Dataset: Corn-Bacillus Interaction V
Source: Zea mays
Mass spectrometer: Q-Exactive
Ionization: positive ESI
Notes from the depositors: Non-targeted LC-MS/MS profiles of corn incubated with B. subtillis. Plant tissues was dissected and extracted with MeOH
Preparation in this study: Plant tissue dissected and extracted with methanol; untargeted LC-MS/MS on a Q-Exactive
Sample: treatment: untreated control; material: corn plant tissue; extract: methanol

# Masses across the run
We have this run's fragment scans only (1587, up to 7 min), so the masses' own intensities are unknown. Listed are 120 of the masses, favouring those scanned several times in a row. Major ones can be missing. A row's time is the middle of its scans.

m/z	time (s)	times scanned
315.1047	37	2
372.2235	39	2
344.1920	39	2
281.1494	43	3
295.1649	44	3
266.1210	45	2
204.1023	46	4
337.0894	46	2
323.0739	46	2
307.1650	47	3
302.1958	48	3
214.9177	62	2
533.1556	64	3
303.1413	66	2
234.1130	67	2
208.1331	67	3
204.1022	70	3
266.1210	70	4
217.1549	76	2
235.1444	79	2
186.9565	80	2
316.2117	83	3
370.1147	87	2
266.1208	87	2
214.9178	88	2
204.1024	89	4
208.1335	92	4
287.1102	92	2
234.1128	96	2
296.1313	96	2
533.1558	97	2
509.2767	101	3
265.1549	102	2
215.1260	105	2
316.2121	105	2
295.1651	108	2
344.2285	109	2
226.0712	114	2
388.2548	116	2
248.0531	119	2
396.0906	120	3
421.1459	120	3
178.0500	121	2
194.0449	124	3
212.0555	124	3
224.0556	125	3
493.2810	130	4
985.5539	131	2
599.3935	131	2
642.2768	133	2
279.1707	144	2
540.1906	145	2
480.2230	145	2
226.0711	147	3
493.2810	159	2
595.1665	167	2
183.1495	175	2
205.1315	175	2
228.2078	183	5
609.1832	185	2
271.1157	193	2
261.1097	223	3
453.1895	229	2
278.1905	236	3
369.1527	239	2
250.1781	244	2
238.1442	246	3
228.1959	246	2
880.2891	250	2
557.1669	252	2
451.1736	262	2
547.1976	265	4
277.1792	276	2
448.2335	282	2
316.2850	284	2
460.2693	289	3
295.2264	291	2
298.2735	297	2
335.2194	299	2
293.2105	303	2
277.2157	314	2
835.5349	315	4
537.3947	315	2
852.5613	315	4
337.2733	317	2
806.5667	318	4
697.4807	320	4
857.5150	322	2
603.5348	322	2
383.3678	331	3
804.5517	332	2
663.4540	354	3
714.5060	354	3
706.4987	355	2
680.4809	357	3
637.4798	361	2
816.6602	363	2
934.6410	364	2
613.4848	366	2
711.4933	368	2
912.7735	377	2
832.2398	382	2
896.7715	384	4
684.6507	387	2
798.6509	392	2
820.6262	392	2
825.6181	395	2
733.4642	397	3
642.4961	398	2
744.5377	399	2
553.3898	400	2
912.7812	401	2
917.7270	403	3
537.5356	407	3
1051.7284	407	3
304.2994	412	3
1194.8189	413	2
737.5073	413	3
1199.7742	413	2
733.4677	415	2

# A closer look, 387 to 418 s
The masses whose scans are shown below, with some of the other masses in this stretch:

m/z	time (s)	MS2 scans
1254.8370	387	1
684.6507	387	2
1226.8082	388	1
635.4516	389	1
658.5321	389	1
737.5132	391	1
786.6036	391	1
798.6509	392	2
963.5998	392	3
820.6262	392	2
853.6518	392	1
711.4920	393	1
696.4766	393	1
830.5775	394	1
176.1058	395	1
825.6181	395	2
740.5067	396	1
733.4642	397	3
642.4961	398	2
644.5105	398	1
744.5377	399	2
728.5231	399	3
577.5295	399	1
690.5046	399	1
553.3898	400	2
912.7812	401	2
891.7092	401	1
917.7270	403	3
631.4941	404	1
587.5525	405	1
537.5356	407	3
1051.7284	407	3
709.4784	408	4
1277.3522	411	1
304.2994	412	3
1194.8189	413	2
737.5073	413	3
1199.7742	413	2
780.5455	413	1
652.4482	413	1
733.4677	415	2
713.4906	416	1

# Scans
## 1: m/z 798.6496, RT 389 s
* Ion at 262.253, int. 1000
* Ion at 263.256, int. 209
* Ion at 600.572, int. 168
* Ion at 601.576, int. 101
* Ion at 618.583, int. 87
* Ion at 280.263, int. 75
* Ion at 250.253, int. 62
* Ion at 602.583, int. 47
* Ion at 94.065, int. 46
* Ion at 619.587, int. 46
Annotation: Tentatively the lipid HexCer 40:2;O3 (C46H87NO9, [M+H]+). Confidence 0.51.
Annotated peaks:
m/z 94.065 C6H8N+
m/z 250.253 C17H32N+
m/z 262.253 C18H32N+
m/z 280.263 C18H34NO+
m/z 600.572 C40H74NO2+ loss of C6H14O7
m/z 601.576 C37H77O5+ loss of C9H11NO4
m/z 618.583 C40H76NO3+ loss of C6H12O6

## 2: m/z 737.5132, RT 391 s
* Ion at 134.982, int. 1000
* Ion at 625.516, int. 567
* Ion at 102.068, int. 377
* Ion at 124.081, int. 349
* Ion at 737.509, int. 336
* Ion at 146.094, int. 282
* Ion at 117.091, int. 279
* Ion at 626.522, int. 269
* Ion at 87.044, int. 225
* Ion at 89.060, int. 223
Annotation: Tentative composition C40H75NaO8P+. Another ion of the same compound would help confirm this. Confidence 0.56.
Annotated peaks:
m/z 87.044 C4H7O2+
m/z 117.091 C6H13O2+
m/z 134.982 CH5NaO4P+
m/z 737.509 C40H75NaO8P+ precursor

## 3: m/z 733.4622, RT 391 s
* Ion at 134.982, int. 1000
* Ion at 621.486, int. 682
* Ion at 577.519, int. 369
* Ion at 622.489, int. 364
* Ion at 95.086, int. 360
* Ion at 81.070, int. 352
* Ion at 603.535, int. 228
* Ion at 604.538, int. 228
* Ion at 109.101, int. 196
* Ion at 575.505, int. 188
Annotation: Fragments with one fitting formula: 109.101 C8H13+, 95.086 C7H11+, 81.070 C6H9+.

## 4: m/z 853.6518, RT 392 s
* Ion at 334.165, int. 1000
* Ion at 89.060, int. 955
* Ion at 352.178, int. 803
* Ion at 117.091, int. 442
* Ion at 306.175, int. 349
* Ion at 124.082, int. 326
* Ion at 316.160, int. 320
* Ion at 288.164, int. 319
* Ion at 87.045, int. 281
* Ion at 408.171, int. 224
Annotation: Fragments with one fitting formula: 117.091 C6H13O2+, 89.060 C4H9O2+. Commonly read as 89.060 (polyethylene glycol unit), though other structures fit.

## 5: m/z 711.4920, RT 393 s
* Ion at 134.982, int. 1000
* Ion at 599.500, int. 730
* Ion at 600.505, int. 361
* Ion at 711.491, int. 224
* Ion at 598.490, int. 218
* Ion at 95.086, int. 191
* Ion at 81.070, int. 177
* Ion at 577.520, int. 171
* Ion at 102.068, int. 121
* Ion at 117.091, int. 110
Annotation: [M+Na]+ of C38H73O8P; a weak lead is CCCCCCCCCC=CCCCCCCCCCC(=O)OC(COC(=O)CCCCCCCCCCCC)COP(=O)(O)OC or something close to it. Confidence 0.51. Class: Glycerophospholipids.
Annotated peaks:
m/z 81.070 C6H9+
m/z 95.086 C7H11+
m/z 117.091 C6H13O2+
m/z 134.982 CH5NaO4P+
m/z 599.500 C37H68NaO4+ loss of CH5O4P
m/z 711.491 C38H73NaO8P+ precursor

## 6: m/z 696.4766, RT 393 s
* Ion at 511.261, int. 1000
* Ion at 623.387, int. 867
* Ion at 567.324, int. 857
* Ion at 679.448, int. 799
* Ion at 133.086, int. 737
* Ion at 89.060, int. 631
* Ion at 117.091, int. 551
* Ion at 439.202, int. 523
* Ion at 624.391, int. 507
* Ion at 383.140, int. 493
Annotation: Losses from the precursor: NH3 to 679.448. Fragments with one fitting formula: 133.086 C6H13O3+, 117.091 C6H13O2+, 89.060 C4H9O2+. Commonly read as 133.086 (polyethylene glycol unit), 89.060 (polyethylene glycol unit), though other structures fit.

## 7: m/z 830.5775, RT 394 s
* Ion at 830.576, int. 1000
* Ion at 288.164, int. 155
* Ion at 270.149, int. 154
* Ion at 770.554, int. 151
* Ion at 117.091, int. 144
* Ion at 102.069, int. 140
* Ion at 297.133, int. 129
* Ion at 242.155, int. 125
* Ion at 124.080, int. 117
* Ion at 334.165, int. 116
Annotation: Losses from the precursor: C2H4O2 to 770.554. Fragments with one fitting formula: 117.091 C6H13O2+.

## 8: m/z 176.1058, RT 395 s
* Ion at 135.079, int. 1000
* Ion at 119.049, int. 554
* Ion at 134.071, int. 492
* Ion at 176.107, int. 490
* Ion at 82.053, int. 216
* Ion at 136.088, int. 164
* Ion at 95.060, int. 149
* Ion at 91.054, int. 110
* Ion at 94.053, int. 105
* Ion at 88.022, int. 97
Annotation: Fragments with one fitting formula: 134.071 C7H8N3+, 91.054 C7H7+.

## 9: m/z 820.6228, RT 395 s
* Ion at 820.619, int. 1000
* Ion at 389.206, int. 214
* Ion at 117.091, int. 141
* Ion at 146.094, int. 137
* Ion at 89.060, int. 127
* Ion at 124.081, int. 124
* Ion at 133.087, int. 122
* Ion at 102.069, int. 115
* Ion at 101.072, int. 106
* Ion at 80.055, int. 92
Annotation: Tentative composition C48H87NO7P+. A better scan would help confirm this. Confidence 0.78.
Annotated peaks:
m/z 117.091 C6H13O2+
m/z 820.619 C48H87NO7P+ precursor

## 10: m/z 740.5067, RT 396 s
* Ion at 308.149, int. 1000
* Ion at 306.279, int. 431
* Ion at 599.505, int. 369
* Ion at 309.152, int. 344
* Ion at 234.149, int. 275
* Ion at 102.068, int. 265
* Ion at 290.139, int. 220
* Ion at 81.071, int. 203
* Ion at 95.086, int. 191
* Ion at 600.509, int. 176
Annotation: Fragments with one fitting formula: 95.086 C7H11+.

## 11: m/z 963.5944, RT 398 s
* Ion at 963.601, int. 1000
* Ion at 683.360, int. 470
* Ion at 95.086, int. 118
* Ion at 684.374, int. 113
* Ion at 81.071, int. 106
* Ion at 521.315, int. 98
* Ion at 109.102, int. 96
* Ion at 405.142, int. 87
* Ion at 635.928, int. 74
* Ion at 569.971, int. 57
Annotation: Fragments with one fitting formula: 81.071 C6H9+.

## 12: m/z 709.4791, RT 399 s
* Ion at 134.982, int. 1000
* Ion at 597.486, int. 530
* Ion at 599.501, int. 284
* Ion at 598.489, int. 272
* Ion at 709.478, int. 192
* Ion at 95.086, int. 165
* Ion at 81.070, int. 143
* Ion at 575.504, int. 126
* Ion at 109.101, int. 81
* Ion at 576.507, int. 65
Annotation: C38H71NaO8P+; most likely C38H71O8P as [M+Na]+. No structure assigned. Confidence 0.99. Class: Glycerophospholipids.
Annotated peaks:
m/z 81.070 C6H9+
m/z 95.086 C7H11+
m/z 109.101 C8H13+
m/z 134.982 CH5NaO4P+
m/z 599.501 C37H68NaO4+ loss of CH3O4P
m/z 709.478 C38H71NaO8P+ precursor
Chance of each structure for C38H71O8P [M+Na]+:
CCCCCC=CCC=CCCCCCCCC(=O)OC(COC(=O)CCCCCCCCCCCCCCC)COP(=O)(O)OC 0.21
CCCC=CCC=CCCCCCCCC(=O)OC(COC(=O)CCCCCCCCCCCCCCCCC)COP(=O)(O)OC 0.04
CCCCCC=CCC=CCCCCCCCCCC(=O)OC(COC(=O)CCCCCCCCCCCCC)COP(=O)(O)OC 0.03
CCCCCCC=CCC=CCCCCCCCC(=O)OC(COC(=O)CCCCCCCCCCCCCC)COP(=O)(O)OC 0.03
not listed 0.69

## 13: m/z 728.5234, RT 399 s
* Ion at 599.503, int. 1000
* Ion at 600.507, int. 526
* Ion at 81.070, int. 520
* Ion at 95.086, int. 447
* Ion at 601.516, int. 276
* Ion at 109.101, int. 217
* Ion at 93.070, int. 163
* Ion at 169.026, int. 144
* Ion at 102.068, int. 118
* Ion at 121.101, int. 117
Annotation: [M+NH4]+ of C40H71O8P; probably CCCCCC=CCC=CCCCCCCCC(=O)OCC(COP(=O)(O)OC)OC(=O)CCCCCCCC=CCC=CCCCCC or a near isomer. Confidence 0.71.
Annotated peaks:
m/z 81.070 C6H9+
m/z 93.070 C7H9+
m/z 95.086 C7H11+
m/z 109.101 C8H13+
m/z 121.101 C9H13+
m/z 169.026 C4H10O5P+
m/z 599.503 C39H67O4+

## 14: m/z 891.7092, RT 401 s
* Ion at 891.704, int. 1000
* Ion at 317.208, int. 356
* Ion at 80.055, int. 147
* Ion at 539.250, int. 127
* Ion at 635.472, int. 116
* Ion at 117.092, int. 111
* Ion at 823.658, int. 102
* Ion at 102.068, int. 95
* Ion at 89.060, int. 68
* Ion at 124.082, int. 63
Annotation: Tentative composition C57H95O7+. Another ion of the same compound would help confirm this.

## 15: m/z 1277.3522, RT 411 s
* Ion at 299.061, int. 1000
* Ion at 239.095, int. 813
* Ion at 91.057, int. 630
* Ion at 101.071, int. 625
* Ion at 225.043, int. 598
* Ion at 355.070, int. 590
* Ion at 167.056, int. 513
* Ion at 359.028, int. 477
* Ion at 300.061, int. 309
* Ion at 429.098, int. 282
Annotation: Likely siloxane background ion. Confidence 0.95.

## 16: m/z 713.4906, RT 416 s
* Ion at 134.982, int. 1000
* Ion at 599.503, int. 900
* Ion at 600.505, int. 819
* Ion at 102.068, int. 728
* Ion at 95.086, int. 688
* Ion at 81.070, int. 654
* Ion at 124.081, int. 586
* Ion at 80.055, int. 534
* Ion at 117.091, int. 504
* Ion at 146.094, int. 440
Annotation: Fragments with one fitting formula: 117.091 C6H13O2+, 95.086 C7H11+, 81.070 C6H9+.

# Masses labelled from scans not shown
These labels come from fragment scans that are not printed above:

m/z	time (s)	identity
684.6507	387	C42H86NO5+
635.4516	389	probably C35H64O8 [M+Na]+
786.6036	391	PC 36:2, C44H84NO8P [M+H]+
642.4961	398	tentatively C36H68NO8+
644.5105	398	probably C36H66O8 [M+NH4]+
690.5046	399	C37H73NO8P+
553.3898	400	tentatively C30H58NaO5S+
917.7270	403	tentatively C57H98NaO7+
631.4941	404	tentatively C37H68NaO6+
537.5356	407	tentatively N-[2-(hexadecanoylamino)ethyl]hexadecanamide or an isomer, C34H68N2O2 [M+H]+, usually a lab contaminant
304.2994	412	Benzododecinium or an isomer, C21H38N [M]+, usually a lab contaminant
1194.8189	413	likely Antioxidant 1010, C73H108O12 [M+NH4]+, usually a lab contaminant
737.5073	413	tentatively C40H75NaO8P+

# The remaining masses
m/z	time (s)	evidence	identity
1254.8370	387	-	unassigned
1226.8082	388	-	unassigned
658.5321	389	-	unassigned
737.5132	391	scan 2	tentatively C40H75NaO8P+
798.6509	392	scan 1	tentatively HexCer 40:2;O3, C46H87NO9 [M+H]+
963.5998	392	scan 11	unassigned
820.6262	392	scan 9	tentatively C48H87NO7P+
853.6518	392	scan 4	unassigned
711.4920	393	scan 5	tentatively CCCCCCCCCC=CCCCCCCCCCC(=O)OC(COC(=O)CCCCCCCCCCCC)COP(=O)(O)OC or an isomer, C38H73O8P [M+Na]+
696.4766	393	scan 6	unassigned
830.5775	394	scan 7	unassigned
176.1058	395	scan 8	unassigned
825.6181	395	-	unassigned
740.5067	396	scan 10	unassigned
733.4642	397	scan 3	unassigned
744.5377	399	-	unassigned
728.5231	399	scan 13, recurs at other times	likely CCCCCC=CCC=CCCCCCCCC(=O)OCC(COP(=O)(O)OC)OC(=O)CCCCCCCC=CCC=CCCCCC or an isomer, C40H71O8P [M+NH4]+ (perhaps background, or a peak's tail)
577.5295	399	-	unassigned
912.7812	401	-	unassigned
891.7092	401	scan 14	tentatively C57H95O7+
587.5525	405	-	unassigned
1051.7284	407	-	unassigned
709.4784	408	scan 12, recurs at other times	probably C38H71O8P [M+Na]+ (perhaps background, or a peak's tail)
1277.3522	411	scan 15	probably a siloxane background ion
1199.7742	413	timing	probably [M+Na]+ of the molecule that gives 1194.8189 (likely Antioxidant 1010), usually a lab contaminant
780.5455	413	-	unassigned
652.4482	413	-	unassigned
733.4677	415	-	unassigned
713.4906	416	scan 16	unassigned

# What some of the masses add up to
- At 413 s, 2 masses probably come from one molecule, likely Antioxidant 1010 (C73H108O12), usually a lab contaminant: 1194.8189 [M+NH4]+ and 1199.7742 [M+Na]+.